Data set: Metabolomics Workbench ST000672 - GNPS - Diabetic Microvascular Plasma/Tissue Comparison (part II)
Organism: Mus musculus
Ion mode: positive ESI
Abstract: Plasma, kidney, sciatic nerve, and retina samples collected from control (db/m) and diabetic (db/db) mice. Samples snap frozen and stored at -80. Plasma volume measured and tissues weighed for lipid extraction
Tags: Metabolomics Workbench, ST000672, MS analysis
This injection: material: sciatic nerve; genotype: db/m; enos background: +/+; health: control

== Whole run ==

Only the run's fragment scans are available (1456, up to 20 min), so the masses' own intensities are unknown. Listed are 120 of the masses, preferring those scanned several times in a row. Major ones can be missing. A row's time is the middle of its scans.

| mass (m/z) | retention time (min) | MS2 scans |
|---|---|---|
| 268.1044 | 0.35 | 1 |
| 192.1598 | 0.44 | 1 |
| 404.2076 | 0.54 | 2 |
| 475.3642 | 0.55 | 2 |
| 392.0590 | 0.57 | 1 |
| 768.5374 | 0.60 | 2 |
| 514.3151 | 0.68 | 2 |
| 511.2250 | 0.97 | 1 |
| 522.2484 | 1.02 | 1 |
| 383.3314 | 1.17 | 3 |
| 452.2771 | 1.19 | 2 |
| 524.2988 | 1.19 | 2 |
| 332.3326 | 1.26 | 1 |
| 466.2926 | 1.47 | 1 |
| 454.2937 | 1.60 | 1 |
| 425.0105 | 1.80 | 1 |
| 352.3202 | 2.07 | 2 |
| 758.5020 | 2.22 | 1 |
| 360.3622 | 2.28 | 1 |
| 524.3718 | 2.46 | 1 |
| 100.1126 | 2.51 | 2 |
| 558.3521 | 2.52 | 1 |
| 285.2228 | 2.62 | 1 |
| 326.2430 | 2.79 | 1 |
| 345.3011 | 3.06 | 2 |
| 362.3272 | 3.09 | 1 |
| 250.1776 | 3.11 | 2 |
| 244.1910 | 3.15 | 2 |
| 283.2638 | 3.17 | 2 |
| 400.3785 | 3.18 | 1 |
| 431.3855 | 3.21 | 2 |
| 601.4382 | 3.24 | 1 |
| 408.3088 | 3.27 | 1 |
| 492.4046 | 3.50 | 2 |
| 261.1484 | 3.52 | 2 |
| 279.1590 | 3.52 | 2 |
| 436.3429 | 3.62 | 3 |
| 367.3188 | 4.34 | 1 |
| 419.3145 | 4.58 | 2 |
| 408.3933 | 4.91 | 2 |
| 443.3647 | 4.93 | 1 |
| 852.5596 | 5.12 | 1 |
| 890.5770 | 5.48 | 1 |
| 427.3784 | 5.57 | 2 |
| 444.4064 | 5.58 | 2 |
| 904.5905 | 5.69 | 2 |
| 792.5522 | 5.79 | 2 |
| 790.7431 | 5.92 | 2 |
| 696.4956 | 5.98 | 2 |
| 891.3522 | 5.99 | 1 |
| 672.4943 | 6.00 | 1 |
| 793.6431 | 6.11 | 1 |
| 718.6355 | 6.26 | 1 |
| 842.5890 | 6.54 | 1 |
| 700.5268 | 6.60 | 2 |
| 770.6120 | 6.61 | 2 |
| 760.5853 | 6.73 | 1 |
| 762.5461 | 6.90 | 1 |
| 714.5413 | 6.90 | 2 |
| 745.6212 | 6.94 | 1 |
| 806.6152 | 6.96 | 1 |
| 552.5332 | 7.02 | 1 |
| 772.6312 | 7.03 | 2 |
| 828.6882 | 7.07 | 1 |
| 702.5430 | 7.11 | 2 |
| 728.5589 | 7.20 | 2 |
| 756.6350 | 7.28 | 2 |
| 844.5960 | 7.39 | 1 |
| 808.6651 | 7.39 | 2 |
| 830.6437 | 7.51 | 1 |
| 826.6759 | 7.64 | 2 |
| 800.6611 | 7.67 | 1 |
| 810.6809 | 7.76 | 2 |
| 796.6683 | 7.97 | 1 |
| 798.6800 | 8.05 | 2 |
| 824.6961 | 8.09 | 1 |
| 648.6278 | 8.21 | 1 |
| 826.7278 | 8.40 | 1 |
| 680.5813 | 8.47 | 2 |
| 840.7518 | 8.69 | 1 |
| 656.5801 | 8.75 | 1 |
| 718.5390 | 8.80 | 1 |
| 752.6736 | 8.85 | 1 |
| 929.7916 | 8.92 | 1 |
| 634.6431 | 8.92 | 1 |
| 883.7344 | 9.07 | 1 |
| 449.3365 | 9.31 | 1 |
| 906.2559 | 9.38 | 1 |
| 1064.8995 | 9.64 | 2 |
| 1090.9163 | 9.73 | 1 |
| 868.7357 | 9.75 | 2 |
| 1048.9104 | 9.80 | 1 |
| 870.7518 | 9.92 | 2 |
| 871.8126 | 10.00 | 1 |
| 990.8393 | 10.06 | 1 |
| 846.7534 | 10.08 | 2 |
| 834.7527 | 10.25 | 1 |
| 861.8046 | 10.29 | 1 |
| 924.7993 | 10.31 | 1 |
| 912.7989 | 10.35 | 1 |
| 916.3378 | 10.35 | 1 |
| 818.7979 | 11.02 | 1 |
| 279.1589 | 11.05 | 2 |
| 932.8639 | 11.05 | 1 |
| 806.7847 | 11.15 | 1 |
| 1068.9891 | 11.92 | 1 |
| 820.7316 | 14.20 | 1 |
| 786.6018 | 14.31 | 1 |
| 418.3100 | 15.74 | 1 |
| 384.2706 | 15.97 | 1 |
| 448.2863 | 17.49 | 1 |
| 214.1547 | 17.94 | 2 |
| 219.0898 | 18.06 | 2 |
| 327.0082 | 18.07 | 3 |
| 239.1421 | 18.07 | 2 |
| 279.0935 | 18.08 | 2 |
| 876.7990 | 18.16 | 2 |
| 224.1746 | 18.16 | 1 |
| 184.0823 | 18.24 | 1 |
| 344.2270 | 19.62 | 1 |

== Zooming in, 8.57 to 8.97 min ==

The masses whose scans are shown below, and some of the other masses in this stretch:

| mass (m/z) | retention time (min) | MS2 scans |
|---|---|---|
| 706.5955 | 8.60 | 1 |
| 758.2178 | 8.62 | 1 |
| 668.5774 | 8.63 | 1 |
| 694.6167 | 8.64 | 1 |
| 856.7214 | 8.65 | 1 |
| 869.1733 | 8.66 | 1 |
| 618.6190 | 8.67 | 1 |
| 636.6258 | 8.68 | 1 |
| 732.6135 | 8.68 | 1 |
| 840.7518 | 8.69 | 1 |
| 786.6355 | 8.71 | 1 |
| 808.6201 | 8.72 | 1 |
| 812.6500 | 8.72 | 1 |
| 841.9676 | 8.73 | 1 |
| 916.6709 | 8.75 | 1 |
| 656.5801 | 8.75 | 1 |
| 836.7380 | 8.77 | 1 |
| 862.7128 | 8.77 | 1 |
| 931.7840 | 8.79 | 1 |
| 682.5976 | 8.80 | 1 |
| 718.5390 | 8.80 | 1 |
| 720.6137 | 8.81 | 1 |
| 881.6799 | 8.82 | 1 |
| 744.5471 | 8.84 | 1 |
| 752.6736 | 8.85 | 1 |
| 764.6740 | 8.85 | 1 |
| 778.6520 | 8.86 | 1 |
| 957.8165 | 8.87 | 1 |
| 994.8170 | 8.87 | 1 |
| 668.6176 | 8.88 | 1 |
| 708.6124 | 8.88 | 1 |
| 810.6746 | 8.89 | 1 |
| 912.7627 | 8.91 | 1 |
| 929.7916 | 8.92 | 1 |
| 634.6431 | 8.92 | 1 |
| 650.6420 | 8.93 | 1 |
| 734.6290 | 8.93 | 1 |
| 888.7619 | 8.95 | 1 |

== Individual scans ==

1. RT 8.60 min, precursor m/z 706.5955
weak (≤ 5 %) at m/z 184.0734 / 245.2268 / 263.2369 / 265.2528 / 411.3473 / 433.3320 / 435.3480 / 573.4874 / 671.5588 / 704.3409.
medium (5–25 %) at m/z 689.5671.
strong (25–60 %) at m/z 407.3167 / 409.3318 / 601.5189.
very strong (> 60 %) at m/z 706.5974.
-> Ion C43H80NO6+, likely [M+NH4]+ of C43H76O6; structure open.
Peak formulas, by exact mass: 263.2369 = C18H31O+; 407.3167 = C25H43O4+; 409.3318 = C25H45O4+; 433.3320 = C27H45O4+; 573.4874 = C37H65O4+ (C6H15NO2 lost); 601.5189 = C39H69O4+ (C4H11NO2 lost); 706.5974 = C43H80NO6+ precursor

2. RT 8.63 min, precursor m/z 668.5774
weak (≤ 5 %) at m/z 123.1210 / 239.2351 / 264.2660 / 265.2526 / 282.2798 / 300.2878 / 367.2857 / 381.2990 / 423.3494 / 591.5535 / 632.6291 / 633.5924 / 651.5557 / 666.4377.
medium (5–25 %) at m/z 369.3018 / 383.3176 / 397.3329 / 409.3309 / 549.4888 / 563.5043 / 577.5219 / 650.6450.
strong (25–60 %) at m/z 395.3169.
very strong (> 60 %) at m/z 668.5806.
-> Tentative composition C40H78NO6+.
Peak formulas, by exact mass: 369.3018 = C22H41O4+; 381.2990 = C23H41O4+; 383.3176 = C23H43O4+; 395.3169 = C24H43O4+; 397.3329 = C24H45O4+; 409.3309 = C25H45O4+; 423.3494 = C26H47O4+; 549.4888 = C35H65O4+ (C5H13NO2 lost); 563.5043 = C36H67O4+ (C4H11NO2 lost); 577.5219 = C37H69O4+ (C3H9NO2 lost); 668.5806 = C40H78NO6+ precursor

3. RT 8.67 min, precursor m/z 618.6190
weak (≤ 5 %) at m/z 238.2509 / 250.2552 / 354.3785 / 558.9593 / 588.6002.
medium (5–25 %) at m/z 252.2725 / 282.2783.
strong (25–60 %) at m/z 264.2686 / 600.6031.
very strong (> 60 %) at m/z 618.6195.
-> Composition C41H80NO2+; not identified further. Class: Sphingolipids. This scan alone may not settle the call.
Peak formulas, by exact mass: 250.2552 = C17H32N+; 264.2686 = C18H34N+; 282.2783 = C18H36NO+; 618.6195 = C41H80NO2+ precursor

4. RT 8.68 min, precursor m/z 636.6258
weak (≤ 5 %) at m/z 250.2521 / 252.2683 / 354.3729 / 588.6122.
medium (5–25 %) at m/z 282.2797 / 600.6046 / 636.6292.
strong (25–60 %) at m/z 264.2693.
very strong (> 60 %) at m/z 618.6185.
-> [M+H]+ of Cer 18:1;O2/23:0, C41H81NO3 (rule-based lipid annotation). Double-bond positions are not determined.
Peak formulas, by exact mass: 264.2693 = C18H34N+; 282.2797 = C18H36NO+; 618.6185 = C41H80NO2+ (H2O lost); 636.6292 = C41H82NO3+ precursor

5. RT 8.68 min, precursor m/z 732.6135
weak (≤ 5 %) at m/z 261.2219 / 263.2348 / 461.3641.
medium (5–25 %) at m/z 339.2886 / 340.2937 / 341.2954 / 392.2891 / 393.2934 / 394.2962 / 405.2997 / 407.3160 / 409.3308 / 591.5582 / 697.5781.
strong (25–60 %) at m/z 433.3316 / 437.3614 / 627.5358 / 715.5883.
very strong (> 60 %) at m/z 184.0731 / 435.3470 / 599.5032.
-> Formula only (level 4): ion C45H82NO6+; adduct uncertain.
Peak formulas, by exact mass: 261.2219 = C18H29O+; 339.2886 = C21H39O3+; 405.2997 = C25H41O4+; 407.3160 = C25H43O4+; 409.3308 = C25H45O4+; 433.3316 = C27H45O4+; 435.3470 = C27H47O4+; 437.3614 = C27H49O4+; 461.3641 = C29H49O4+; 599.5032 = C39H67O4+ (C6H15NO2 lost); 627.5358 = C41H71O4+ (C4H11NO2 lost); 697.5781 = C45H77O5+ (H2O + NH3 lost); 715.5883 = C45H79O6+ (NH3 lost)

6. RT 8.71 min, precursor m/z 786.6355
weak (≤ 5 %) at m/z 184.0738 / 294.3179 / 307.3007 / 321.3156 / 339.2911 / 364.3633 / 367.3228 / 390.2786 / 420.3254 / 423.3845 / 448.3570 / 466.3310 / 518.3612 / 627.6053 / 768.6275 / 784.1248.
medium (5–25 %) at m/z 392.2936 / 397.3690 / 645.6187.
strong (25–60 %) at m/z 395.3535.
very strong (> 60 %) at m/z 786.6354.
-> Ion C45H89NO7P+, likely [M+H]+ of C45H88NO7P; structure open. Class: Glycerophospholipids.
Peak formulas, by exact mass: 184.0738 = C5H15NO4P+; 307.3007 = C21H39O+; 395.3535 = C25H47O3+; 397.3690 = C25H49O3+; 518.3612 = C27H53NO6P+; 645.6187 = C43H81O3+ (C2H8NO4P lost); 768.6275 = C45H87NO6P+ (H2O lost); 786.6354 = C45H89NO7P+ precursor

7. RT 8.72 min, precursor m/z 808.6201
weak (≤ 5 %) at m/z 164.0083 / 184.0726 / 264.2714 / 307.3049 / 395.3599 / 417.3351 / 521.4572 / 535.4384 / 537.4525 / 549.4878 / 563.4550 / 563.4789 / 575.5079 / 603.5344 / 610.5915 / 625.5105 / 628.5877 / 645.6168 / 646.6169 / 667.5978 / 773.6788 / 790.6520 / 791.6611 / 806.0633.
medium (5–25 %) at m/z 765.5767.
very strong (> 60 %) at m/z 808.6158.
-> Comes out with scan 6, and the two masses fit one molecule, C45H88NO7P, as [M+H]+ there and [M+Na]+ here. The ion is then C45H88NNaO7P+.
Peak formulas, by exact mass: 164.0083 = C2H8NNaO4P+; 563.4550 = C33H65NaO3P+; 563.4789 = C32H68O5P+; 575.5079 = C37H67O4+; 667.5978 = C43H80NaO3+ (C2H8NO4P lost); 765.5767 = C43H83NaO7P+ (C2H5N lost); 808.6158 = C45H88NNaO7P+ precursor

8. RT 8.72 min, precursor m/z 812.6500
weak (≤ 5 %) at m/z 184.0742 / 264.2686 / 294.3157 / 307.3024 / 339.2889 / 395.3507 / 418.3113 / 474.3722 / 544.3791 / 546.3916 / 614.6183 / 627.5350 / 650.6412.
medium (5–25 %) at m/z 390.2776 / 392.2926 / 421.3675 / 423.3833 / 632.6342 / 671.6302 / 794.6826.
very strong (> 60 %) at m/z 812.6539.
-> Composition C47H91NO7P+; not identified further.
Peak formulas, by exact mass: 184.0742 = C5H15NO4P+; 264.2686 = C18H34N+; 307.3024 = C21H39O+; 339.2889 = C21H39O3+; 392.2926 = C20H43NO4P+; 395.3507 = C25H47O3+; 421.3675 = C27H49O3+; 423.3833 = C27H51O3+; 474.3722 = C26H53NO4P+; 544.3791 = C29H55NO6P+; 632.6342 = C42H82NO2+ (C5H9O5P lost); 812.6539 = C47H91NO7P+ precursor

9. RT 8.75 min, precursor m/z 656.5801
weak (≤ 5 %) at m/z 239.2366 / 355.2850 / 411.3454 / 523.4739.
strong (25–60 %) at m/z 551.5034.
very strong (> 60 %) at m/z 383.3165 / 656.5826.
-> Lipid: TG 36:0 (C39H74O6, [M+NH4]+).
Peak formulas, by exact mass: 383.3165 = C23H43O4+; 551.5034 = C35H67O4+ (C4H11NO2 lost); 656.5826 = C39H78NO6+ precursor

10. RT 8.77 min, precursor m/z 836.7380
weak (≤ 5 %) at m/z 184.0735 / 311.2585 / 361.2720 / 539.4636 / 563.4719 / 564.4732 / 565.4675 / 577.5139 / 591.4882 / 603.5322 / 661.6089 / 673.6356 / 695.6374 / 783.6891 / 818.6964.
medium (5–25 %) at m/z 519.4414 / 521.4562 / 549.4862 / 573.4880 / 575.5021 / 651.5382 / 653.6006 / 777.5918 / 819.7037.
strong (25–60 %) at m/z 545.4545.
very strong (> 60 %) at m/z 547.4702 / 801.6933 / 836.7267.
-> Tentative composition C51H98NO7+.
Peak formulas, by exact mass: 519.4414 = C33H59O4+; 521.4562 = C33H61O4+; 547.4702 = C35H63O4+; 549.4862 = C35H65O4+; 575.5021 = C37H67O4+; 783.6891 = C51H91O5+ (2 H2O + NH3 lost); 801.6933 = C51H93O6+ (H2O + NH3 lost); 819.7037 = C51H95O7+ (NH3 lost); 836.7267 = C51H98NO7+ precursor

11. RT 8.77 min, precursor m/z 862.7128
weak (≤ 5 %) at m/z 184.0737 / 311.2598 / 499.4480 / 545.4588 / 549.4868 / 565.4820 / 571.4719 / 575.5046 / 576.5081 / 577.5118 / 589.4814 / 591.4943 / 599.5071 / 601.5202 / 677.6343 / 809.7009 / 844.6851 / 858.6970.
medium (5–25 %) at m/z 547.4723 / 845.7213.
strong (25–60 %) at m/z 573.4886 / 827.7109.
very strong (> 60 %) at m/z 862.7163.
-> Probably HexCer 44:1;O2, C50H97NO8, as [M+Na]+. This ion alone may not settle the call.
Peak formulas, by exact mass: 545.4588 = C33H62NaO4+; 571.4719 = C35H64NaO4+; 573.4886 = C35H66NaO4+; 591.4943 = C35H68NaO5+; 862.7163 = C50H97NNaO8+ precursor

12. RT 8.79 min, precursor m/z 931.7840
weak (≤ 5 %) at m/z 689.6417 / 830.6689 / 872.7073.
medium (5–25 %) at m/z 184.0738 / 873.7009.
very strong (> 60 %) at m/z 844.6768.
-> Ion C53H108N2O8P+, likely [M+NH4]+ of C53H104NO8P; structure open.
Peak formulas, by exact mass: 184.0738 = C5H15NO4P+; 844.6768 = C48H95NO8P+ (C5H13N lost)

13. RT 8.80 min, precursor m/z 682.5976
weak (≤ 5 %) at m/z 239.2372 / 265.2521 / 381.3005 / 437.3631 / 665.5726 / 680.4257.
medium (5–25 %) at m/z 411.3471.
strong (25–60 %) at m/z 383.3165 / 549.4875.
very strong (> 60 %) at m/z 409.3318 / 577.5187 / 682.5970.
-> Lipid: TG 38:1 (C41H76O6, [M+NH4]+).
Peak formulas, by exact mass: 383.3165 = C23H43O4+; 409.3318 = C25H45O4+; 411.3471 = C25H47O4+; 549.4875 = C35H65O4+ (C6H15NO2 lost); 577.5187 = C37H69O4+ (C4H11NO2 lost); 682.5970 = C41H80NO6+ precursor

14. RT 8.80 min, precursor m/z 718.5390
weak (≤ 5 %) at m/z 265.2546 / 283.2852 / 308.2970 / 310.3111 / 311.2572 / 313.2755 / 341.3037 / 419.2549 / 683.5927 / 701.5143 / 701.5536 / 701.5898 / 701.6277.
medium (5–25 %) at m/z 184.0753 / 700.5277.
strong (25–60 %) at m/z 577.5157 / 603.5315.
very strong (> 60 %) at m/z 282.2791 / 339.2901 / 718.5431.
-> Composition C39H77NO8P+; not identified further.
Peak formulas, by exact mass: 184.0753 = C12H10NO+; 282.2791 = C18H36NO+; 339.2901 = C21H39O3+; 700.5277 = C39H75NO7P+ (H2O lost); 701.5143 = C39H74O8P+ (NH3 lost); 718.5431 = C39H77NO8P+ precursor

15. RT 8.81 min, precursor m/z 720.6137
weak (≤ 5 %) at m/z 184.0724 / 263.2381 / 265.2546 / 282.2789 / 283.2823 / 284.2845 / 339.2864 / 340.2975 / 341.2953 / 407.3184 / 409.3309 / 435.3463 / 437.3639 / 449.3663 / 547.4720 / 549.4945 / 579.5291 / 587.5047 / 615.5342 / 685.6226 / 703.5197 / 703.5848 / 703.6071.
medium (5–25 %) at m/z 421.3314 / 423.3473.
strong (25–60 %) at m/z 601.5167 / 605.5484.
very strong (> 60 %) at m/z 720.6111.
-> Lipid: TG 41:3 (C44H78O6, [M+NH4]+). Only the total of carbons and double bonds is known.
Peak formulas, by exact mass: 407.3184 = C25H43O4+; 421.3314 = C26H45O4+; 423.3473 = C26H47O4+; 547.4720 = C35H63O4+ (C9H19NO2 lost); 587.5047 = C38H67O4+ (C6H15NO2 lost); 601.5167 = C39H69O4+ (C5H13NO2 lost); 605.5484 = C39H73O4+ (C5H9NO2 lost); 615.5342 = C40H71O4+ (C4H11NO2 lost); 703.5848 = C44H79O6+ (NH3 lost); 720.6111 = C44H82NO6+ precursor

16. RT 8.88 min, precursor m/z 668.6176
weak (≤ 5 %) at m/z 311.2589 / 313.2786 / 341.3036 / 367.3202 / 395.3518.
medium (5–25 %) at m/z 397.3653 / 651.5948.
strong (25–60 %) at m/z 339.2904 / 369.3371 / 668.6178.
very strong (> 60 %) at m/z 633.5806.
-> The fragments point to diacylglycerol: DG 18:1_20:0, C41H78O5, [M+NH4]+.
Peak formulas, by exact mass: 311.2589 = C19H35O3+; 339.2904 = C21H39O3+; 369.3371 = C23H45O3+; 633.5806 = C41H77O4+ (H2O + NH3 lost); 651.5948 = C41H79O5+ (NH3 lost); 668.6178 = C41H82NO5+ precursor

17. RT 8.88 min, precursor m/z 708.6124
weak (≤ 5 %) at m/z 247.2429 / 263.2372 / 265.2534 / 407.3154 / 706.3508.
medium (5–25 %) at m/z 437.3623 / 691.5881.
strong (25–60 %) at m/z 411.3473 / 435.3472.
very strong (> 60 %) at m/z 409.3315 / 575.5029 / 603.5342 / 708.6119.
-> Level 3: TG 40:2 | C43H78O6 | [M+NH4]+.
Peak formulas, by exact mass: 265.2534 = C18H33O+; 409.3315 = C25H45O4+; 411.3473 = C25H47O4+; 435.3472 = C27H47O4+; 437.3623 = C27H49O4+; 575.5029 = C37H67O4+ (C6H15NO2 lost); 603.5342 = C39H71O4+ (C4H11NO2 lost); 691.5881 = C43H79O6+ (NH3 lost); 708.6119 = C43H82NO6+ precursor

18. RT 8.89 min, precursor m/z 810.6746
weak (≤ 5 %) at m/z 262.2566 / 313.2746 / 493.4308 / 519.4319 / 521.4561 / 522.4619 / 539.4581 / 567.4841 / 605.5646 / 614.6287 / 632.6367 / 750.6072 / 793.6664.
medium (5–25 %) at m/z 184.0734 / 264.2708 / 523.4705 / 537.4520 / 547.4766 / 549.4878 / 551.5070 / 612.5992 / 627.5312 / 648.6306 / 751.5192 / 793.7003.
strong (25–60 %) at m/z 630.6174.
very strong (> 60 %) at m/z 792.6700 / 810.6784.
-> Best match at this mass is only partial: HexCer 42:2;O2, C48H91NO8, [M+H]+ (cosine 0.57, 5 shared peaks). Precursor loses H2O to 792.6700, C6H12O6 to 630.6174.

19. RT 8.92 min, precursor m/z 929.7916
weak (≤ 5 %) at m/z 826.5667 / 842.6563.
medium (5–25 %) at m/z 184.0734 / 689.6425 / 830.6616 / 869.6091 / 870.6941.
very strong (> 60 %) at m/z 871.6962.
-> Composition C57H105N2O7+; not identified further. This ion alone may not settle the call. Much of the strong signal is not assigned to this ion.

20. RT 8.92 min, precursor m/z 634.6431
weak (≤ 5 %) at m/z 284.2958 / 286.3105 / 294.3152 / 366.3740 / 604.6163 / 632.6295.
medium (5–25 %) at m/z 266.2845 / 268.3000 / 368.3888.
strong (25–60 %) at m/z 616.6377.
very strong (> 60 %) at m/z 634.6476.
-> Composition C42H84NO2+; not identified further.
Peak formulas, by exact mass: 266.2845 = C18H36N+; 268.3000 = C18H38N+; 284.2958 = C18H38NO+; 286.3105 = C18H40NO+; 368.3888 = C24H50NO+; 616.6377 = C42H82NO+ (H2O lost); 634.6476 = C42H84NO2+ precursor

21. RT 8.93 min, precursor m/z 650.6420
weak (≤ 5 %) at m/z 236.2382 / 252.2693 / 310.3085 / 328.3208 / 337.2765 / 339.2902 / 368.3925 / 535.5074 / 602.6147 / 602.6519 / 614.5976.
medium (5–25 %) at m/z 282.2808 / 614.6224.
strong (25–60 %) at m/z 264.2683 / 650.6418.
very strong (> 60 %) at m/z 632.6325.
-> Lipid: Cer 18:1;O2/24:0 (C42H83NO3, [M+H]+). Double-bond positions are not determined.
Peak formulas, by exact mass: 264.2683 = C18H34N+; 282.2808 = C18H36NO+; 614.6224 = C42H80NO+ (2 H2O lost); 632.6325 = C42H82NO2+ (H2O lost); 650.6418 = C42H84NO3+ precursor

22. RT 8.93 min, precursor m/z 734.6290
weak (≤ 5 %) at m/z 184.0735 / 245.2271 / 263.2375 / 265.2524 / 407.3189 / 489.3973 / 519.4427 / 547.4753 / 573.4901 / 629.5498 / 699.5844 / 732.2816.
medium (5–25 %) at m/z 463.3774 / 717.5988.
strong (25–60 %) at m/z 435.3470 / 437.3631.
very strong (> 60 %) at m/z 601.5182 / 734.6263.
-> Lipid: TG 42:3 (C45H80O6, [M+NH4]+). Sum composition; the individual chains are not resolved.
Peak formulas, by exact mass: 435.3470 = C27H47O4+; 437.3631 = C27H49O4+; 463.3774 = C29H51O4+; 573.4901 = C37H65O4+ (C8H19NO2 lost); 601.5182 = C39H69O4+ (C6H15NO2 lost); 734.6263 = C45H84NO6+ precursor

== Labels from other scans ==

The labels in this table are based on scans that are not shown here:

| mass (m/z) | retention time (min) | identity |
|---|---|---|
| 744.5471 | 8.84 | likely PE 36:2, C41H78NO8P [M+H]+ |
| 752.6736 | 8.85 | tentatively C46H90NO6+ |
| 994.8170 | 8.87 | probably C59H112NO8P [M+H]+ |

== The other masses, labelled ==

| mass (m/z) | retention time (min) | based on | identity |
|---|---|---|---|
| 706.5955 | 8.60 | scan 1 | probably C43H76O6 [M+NH4]+ |
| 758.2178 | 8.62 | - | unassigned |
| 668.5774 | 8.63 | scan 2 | tentatively C40H78NO6+ |
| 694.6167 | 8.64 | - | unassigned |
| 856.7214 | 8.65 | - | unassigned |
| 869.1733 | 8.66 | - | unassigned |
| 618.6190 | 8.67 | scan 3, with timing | probably [M+H-H2O]+ of the molecule that gives 636.6258 (Cer 18:1;O2/23:0) |
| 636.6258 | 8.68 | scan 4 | Cer 18:1;O2/23:0, C41H81NO3 [M+H]+ |
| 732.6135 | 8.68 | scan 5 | C45H82NO6+ |
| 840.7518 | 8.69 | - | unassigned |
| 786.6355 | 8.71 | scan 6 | probably C45H88NO7P [M+H]+ |
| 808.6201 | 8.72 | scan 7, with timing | probably [M+Na]+ of the molecule that gives 786.6355 (C45H88NO7P) |
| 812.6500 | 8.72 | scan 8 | C47H91NO7P+ |
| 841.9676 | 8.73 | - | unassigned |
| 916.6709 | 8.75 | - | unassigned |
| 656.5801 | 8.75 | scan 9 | TG 36:0, C39H74O6 [M+NH4]+ |
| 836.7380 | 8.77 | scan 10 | tentatively C51H98NO7+ |
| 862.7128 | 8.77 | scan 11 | likely HexCer 44:1;O2, C50H97NO8 [M+Na]+ |
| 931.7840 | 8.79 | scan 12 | probably C53H104NO8P [M+NH4]+ |
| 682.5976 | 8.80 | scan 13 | TG 38:1, C41H76O6 [M+NH4]+ |
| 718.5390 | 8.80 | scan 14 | C39H77NO8P+ |
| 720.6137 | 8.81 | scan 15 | TG 41:3, C44H78O6 [M+NH4]+ |
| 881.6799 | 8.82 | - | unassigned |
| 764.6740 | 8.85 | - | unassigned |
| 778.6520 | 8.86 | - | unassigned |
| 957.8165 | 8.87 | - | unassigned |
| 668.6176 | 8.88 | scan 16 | DG 18:1_20:0, C41H78O5 [M+NH4]+ |
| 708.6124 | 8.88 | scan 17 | TG 40:2, C43H78O6 [M+NH4]+ |
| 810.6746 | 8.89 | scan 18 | unassigned |
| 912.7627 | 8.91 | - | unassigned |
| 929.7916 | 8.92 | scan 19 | probably C57H105N2O7+ (the spectrum may be mixed) |
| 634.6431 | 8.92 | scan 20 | C42H84NO2+ |
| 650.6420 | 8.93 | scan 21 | Cer 18:1;O2/24:0, C42H83NO3 [M+H]+ |
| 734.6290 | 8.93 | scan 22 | TG 42:3, C45H80O6 [M+NH4]+ |
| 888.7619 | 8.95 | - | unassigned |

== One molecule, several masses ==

- At 8.68 min, 2 masses probably come from one molecule, Cer 18:1;O2/23:0 (C41H81NO3): 636.6258 [M+H]+ and 618.6190 [M+H-H2O]+.
- At 8.71 min, 2 masses probably come from one molecule, C45H88NO7P: 786.6355 [M+H]+ and 808.6201 [M+Na]+.